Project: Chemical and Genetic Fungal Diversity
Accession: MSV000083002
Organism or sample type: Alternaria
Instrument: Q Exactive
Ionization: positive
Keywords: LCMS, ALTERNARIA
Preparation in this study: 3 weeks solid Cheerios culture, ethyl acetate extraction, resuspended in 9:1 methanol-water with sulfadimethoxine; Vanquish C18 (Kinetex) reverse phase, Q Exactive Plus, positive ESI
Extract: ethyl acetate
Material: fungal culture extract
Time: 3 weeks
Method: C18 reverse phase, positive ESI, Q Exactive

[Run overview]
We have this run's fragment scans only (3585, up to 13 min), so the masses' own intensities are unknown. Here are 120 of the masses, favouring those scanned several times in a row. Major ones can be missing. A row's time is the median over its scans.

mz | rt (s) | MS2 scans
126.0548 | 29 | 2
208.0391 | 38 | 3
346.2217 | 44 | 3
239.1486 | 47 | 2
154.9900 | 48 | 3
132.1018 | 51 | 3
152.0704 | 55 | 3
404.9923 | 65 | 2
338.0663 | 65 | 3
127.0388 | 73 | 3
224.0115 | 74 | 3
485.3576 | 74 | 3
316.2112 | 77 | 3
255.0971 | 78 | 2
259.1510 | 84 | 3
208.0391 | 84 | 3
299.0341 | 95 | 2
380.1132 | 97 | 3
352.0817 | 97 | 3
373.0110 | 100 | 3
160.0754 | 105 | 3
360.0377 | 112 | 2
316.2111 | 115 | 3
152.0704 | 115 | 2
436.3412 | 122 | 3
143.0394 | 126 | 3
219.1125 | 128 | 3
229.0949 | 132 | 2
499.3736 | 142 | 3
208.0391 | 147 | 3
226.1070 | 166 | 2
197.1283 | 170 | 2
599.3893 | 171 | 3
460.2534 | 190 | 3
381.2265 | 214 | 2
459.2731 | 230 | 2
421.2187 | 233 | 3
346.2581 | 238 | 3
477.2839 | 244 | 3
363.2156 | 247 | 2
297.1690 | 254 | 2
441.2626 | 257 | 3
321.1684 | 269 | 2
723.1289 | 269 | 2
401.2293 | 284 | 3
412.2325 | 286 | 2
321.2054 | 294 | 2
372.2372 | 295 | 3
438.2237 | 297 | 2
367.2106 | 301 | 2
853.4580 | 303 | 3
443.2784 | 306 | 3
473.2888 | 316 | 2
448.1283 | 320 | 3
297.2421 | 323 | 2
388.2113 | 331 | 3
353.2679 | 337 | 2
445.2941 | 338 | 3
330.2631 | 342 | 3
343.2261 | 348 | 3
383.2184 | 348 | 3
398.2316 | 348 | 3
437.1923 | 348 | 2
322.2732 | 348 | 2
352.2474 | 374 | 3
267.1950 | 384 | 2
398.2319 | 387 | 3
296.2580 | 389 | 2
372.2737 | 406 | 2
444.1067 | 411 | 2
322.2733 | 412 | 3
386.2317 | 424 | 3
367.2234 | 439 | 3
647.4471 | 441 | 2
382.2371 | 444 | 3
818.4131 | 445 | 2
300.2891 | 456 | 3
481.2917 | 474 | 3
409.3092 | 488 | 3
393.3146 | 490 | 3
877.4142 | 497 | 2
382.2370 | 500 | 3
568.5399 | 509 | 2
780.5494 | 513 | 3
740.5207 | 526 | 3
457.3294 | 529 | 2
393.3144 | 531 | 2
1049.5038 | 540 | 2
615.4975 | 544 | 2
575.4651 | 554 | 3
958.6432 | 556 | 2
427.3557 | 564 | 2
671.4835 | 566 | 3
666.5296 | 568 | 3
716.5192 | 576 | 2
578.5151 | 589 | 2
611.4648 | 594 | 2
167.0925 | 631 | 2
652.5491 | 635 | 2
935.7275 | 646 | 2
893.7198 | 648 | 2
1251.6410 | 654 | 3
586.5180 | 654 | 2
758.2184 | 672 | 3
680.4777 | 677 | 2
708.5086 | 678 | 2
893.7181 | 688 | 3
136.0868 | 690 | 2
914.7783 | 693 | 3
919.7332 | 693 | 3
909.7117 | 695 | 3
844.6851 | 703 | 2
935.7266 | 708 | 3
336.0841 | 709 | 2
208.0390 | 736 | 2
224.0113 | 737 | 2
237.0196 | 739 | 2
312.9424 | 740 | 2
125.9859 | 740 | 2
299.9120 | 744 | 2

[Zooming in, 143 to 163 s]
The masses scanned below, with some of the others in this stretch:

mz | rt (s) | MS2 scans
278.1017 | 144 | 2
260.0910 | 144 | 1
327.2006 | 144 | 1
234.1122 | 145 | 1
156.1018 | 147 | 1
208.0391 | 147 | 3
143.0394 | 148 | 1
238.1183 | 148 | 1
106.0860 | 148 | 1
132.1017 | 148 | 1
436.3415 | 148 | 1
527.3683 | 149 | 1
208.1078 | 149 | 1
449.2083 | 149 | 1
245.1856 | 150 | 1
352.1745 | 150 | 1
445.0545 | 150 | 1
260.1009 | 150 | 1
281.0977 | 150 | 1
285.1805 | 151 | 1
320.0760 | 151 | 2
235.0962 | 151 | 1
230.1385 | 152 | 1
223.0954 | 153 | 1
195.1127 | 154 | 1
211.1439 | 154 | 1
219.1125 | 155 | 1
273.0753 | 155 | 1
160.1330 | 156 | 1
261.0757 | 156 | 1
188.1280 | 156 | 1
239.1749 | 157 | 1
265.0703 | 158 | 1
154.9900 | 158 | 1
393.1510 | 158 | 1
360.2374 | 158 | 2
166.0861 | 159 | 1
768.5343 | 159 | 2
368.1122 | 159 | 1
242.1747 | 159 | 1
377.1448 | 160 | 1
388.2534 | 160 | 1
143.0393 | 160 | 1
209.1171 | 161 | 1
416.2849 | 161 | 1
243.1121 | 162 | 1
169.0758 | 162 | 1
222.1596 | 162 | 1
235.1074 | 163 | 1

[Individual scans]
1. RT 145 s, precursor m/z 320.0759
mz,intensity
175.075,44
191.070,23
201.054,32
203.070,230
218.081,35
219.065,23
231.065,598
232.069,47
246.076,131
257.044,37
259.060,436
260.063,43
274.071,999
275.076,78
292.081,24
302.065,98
Peaks explained: 274.071 C14H12NO5+, 259.060 C14H11O5+, 231.065 C13H11O4+, 203.070 C12H11O3+. C15H14NO7+; most likely C15H13NO7 as [M+H]+. No structure assigned. (p = 0.96)

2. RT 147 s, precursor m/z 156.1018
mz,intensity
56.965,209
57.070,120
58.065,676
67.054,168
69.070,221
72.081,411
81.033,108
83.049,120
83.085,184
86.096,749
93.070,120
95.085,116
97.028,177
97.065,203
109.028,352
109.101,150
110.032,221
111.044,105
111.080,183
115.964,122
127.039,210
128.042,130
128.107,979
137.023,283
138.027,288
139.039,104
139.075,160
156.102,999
Losses from the precursor: NH3 to 139.075, CO to 128.107, CH3NO to 111.080, C3H9N to 97.028. Tentatively Bemegride, CCC1(C)CC(=O)NC(=O)C1 or a related isomer (C8H13NO2, [M+H]+). (p = 0.54).
Ranked candidates for C8H13NO2 [M+H]+:
  Bemegride, CCC1(C)CC(=O)NC(=O)C1 0.34
  3,3-diethylpyrrolidine-2,5-dione, CCC1(CC)CC(=O)NC1=O 0.05
  something else 0.61

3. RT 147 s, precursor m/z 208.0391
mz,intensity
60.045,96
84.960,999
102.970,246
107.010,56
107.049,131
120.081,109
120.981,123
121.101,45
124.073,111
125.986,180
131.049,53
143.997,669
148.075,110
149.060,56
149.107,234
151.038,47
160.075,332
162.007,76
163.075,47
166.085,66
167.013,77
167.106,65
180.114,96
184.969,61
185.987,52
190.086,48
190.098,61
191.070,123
Likely calcium adduct ion: CaC7H10N3O2+. This scan alone may not settle the call. (p = 0.79)

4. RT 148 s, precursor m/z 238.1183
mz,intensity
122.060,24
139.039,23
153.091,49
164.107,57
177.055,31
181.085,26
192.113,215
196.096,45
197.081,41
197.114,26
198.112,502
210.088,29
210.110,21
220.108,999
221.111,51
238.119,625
Losses from the precursor: H2O to 220.108, CH2O2 to 192.113. Best ion formula, uncertain: C11H16N3O3+. This scan alone may not settle the call. (p = 0.75)

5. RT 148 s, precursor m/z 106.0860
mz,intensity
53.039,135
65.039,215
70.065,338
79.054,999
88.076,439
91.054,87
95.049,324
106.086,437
Losses from the precursor: H2O to 88.076, 2 H2O to 70.065. Ion formula C4H12NO2+; adduct and structure open.

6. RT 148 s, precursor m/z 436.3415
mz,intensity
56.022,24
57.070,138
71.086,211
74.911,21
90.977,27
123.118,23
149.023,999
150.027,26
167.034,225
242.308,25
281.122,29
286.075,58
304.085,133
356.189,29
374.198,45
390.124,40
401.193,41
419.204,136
C26H46NO4+; most likely C26H42O4 as [M+NH4]+. No structure assigned. (p = 0.90) Class: Benzene and substituted derivatives. This scan alone may not settle the call.

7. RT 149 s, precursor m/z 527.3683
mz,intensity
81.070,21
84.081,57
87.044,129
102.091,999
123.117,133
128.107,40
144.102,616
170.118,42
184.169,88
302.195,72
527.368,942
Assigned ions: 302.195 C15H28NO5+, 184.169 C11H22NO+, 144.102 C7H14NO2+, 123.117 C9H15+, 102.091 C5H12NO+, 87.044 C4H7O2+. C28H51N2O7+; most likely C28H50N2O7 as [M+H]+. No structure assigned. (p = 0.91).
Ranked candidates for C28H50N2O7 [M+H]+:
  CC(=O)OCCN1C(C)(C)CC(OC(=O)CCC(=O)OC2CC(C)(C)N(CCO)C(C)(C)C2)CC1(C)C (in silico) 0.13
  something else 0.87

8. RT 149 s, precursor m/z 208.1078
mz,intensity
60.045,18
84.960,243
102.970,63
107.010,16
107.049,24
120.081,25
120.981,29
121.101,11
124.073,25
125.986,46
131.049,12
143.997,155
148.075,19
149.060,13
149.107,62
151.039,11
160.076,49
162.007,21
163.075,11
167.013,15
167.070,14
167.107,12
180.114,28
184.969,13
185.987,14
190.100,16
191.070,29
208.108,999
Losses from the precursor: CO to 180.114. Best ion formula, uncertain: C10H14N3O2+. This spectrum alone may not be enough to confirm it.

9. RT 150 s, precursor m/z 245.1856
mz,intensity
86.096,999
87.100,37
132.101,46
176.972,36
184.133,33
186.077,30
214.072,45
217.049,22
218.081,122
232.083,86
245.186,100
Peaks explained: 132.101 C6H14NO2+, 86.096 C5H12N+. Tentatively Leucylleucine, CC(C)CC(N)C(=O)NC(CC(C)C)C(=O)O or a related isomer (C12H24N2O3, [M+H]+). (p = 0.65). Class: Carboxylic acids and derivatives.
Ranked candidates for C12H24N2O3 [M+H]+:
  Leucylleucine, CC(C)CC(N)C(=O)NC(CC(C)C)C(=O)O 0.26
  H-Leu-Ile-OH, CCC(C)C(NC(=O)C(N)CC(C)C)C(=O)O 0.07
  H-Ile-Leu-OH, CCC(C)C(N)C(=O)NC(CC(C)C)C(=O)O 0.04
  something else 0.63

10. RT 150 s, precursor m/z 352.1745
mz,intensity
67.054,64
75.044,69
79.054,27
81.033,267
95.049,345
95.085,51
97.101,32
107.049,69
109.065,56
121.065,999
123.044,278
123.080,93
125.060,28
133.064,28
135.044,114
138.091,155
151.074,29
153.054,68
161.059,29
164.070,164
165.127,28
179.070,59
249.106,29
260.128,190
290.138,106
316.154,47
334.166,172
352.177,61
C18H26NO6+; most likely C18H25NO6 as [M+H]+. No structure assigned. (p = 0.92). Class: Phenols.
Ranked candidates for C18H25NO6 [M+H]+:
  CC(O)C(O)C(O)C(O)C=CC=CC(=O)NCCc1ccc(O)cc1 (in silico) 0.21
  something else 0.79

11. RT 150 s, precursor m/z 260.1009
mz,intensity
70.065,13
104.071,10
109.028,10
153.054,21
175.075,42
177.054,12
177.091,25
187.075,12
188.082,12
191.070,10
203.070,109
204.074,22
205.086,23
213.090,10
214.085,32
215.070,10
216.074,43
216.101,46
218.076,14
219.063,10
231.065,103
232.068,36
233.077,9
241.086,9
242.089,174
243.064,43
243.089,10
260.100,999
Likely calcium adduct ion: CaC7H21N2O4Na+. (p = 0.57)

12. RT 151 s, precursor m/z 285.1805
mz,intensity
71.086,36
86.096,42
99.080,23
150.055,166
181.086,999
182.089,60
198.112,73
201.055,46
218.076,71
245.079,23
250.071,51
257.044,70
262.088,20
Best ion formula, uncertain: C14H25N2O4+. This ion alone may not settle the call. (p = 0.62)

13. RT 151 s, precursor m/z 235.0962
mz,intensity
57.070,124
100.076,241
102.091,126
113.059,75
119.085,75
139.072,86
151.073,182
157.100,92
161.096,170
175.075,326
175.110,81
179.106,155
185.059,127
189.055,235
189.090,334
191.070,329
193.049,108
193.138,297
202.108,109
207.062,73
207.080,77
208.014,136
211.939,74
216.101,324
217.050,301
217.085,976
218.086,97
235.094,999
Losses from the precursor: H2O to 217.085, CH2O2 to 189.090, C2H6O to 189.055, C2H4O2 to 175.075. By mass alone: 102.091 C5H12NO+, 100.076 C5H10NO+, 57.070 C4H9+. No confident formula. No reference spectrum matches.

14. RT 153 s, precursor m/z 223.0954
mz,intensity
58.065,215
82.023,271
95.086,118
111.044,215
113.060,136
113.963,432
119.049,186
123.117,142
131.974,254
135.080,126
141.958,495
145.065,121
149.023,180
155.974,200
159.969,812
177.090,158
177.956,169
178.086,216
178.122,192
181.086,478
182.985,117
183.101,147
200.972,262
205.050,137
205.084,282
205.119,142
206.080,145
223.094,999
Losses from the precursor: H2O to 205.084, C2H2O to 181.086, CH2O2 to 177.090. By mass alone: 135.080 C9H11O+, 123.117 C9H15+, 113.060 C6H9O2+, 111.044 C6H7O2+, 58.065 C3H8N+. No confident formula. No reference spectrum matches.

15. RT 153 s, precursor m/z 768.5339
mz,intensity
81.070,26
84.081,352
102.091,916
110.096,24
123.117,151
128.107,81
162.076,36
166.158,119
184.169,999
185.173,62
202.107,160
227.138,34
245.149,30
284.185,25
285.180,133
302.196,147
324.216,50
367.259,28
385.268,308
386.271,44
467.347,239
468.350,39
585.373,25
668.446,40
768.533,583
By mass alone: 166.158 C11H20N+, 128.107 C7H14NO+, 123.117 C9H15+, 102.091 C5H12NO+, 84.081 C5H10N+. Possible markers: 84.081 (lysine or pipecolate immonium). No confident formula. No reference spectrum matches.

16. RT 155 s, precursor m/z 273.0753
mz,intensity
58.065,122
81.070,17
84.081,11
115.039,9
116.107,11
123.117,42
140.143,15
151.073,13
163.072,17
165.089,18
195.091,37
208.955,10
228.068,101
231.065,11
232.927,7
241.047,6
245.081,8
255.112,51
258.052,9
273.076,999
Best ion formula, uncertain: C15H13O5+. This scan alone may not settle the call.

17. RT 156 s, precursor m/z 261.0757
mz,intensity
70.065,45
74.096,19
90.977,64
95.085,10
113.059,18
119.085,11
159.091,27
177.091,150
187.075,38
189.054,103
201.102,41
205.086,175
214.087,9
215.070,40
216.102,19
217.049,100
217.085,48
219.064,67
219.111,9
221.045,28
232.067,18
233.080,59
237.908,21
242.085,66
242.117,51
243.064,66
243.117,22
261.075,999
Losses from the precursor: CO to 233.080, C2H2O to 219.064, CO2 to 217.085, CH2O2 to 215.070. By mass alone: 119.085 C9H11+, 113.059 C6H9O2+, 74.096 C4H12N+, 70.065 C4H8N+. Possible markers: 70.065 (proline immonium). No confident formula. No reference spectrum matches.

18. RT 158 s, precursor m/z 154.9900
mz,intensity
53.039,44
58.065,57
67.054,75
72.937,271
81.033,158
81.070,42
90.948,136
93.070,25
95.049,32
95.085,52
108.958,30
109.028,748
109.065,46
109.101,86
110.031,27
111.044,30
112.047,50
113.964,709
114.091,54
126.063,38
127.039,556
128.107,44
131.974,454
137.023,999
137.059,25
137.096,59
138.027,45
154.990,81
Likely iron adduct ion: FeC4H7N2O+. (p = 0.93)

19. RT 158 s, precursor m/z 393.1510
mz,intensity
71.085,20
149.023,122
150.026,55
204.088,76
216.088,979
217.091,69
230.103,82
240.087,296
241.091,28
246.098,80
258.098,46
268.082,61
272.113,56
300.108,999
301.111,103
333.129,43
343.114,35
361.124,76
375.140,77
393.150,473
Fragments: 300.108 C14H14N5O3+, 246.098 C11H12N5O2+, 240.087 C12H10N5O+, 230.103 C11H12N5O+, 216.088 C10H10N5O+, 149.023 C8H5O3+. Tentatively COC(=O)NC(C(=O)OC)C(O)Cc1c(C)nc2n(C)c3nc[nH]c3c(=O)n12 (C16H20N6O6, [M+H]+). (p = 0.67). Class: Carboxylic acids and derivatives.
Ranked candidates for C16H20N6O6 [M+H]+:
  COC(=O)NC(C(=O)OC)C(O)Cc1c(C)nc2n(C)c3nc[nH]c3c(=O)n12 0.67
  COC(=O)NC(CC(O)c1c(C)nc2n(C)c3nc[nH]c3c(=O)n12)C(=O)OC (in silico) 0.03
  something else 0.30

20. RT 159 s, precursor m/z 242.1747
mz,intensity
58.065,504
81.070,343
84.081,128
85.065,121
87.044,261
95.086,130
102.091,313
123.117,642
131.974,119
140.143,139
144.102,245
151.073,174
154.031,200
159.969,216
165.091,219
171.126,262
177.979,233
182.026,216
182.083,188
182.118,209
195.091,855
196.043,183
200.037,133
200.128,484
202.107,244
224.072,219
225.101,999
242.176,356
Losses from the precursor: C3H6 to 200.128. Best ion formula, uncertain: C13H24NO3+. This scan alone may not settle the call. (p = 0.83)

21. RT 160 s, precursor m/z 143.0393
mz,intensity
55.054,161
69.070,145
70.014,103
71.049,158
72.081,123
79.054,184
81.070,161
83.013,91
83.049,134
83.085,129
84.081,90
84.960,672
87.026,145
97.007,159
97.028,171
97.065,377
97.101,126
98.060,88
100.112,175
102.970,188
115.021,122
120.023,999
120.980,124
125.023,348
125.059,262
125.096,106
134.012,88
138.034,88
By mass alone: 97.065 C6H9O+, 81.070 C6H9+, 79.054 C6H7+, 71.049 C4H7O+, 69.070 C5H9+. No confident formula. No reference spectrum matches.

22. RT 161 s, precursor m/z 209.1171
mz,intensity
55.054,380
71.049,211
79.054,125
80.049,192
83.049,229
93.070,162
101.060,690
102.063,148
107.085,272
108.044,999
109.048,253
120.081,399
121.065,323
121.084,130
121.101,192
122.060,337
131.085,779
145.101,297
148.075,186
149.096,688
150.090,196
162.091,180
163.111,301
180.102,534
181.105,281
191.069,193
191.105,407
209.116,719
Losses from the precursor: CH2O2 to 163.111, C2H4O2 to 149.096, CH2O2 + H2O to 145.101. By mass alone: 149.096 C10H13O+, 131.085 C10H11+, 121.065 C8H9O+, 101.060 C5H9O2+, 55.054 C4H7+. No confident formula. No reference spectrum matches.

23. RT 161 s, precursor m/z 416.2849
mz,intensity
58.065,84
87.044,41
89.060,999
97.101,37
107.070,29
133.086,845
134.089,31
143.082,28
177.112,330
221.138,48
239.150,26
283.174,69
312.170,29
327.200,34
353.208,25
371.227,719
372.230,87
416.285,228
Losses from the precursor: C2H7N to 371.227. Assigned product ions: 371.227 C16H35O9+, 133.086 C6H13O3+, 89.060 C4H9O2+. C18H42NO9+; most likely C18H38O9 as [M+NH4]+. No structure assigned. (p = 0.84). Class: Organooxygen compounds.
Ranked candidates for C18H38O9 [M+NH4]+:
  3,6,9,12,15,18,21,24-octaoxahexacosan-1-ol, CCOCCOCCOCCOCCOCCOCCOCCOCCO 0.41
  something else 0.59

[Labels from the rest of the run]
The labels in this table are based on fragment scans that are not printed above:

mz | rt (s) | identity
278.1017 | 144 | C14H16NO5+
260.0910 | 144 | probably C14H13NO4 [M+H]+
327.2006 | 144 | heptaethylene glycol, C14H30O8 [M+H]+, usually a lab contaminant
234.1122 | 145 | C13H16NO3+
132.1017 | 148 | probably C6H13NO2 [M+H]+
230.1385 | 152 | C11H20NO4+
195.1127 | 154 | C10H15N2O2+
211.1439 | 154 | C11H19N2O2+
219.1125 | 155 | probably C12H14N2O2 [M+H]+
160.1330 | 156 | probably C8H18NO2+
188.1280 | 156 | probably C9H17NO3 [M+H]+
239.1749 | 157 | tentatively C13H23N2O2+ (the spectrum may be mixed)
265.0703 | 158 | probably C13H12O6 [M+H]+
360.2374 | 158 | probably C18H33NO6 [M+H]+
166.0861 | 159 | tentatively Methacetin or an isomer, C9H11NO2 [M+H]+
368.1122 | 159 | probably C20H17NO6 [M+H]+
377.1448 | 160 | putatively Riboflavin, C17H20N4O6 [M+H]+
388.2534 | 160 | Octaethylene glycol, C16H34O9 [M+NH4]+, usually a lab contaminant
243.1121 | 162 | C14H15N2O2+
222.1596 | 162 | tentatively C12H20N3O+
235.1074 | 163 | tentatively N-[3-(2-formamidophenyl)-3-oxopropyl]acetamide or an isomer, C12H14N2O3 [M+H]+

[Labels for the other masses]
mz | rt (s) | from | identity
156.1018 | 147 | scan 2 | tentatively Bemegride or an isomer, C8H13NO2 [M+H]+
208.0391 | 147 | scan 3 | probably a calcium adduct ion
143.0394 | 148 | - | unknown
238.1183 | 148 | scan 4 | tentatively C11H16N3O3+
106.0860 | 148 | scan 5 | probably C4H12NO2+
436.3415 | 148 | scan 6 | probably C26H42O4 [M+NH4]+
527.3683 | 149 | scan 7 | probably C28H50N2O7 [M+H]+
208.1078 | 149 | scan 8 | tentatively C10H14N3O2+
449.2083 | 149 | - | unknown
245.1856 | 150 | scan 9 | tentatively Leucylleucine or an isomer, C12H24N2O3 [M+H]+
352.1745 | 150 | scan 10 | probably C18H25NO6 [M+H]+
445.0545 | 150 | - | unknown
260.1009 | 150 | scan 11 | probably a calcium adduct ion
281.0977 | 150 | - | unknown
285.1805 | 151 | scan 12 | tentatively C14H25N2O4+
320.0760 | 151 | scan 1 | probably C15H13NO7 [M+H]+
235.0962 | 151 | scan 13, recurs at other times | unknown (perhaps background, or a peak's tail)
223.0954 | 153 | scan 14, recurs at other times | unknown (perhaps background, or a peak's tail)
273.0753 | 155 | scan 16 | tentatively C15H13O5+
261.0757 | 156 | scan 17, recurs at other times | unknown (perhaps background, or a peak's tail)
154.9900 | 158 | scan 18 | probably an iron adduct ion
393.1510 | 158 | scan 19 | tentatively COC(=O)NC(C(=O)OC)C(O)Cc1c(C)nc2n(C)c3nc[nH]c3c(=O)n12, C16H20N6O6 [M+H]+
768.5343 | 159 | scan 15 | unknown
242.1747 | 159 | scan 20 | tentatively C13H24NO3+
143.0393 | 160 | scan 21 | unknown
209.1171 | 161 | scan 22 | unknown
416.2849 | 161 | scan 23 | probably C18H38O9 [M+NH4]+
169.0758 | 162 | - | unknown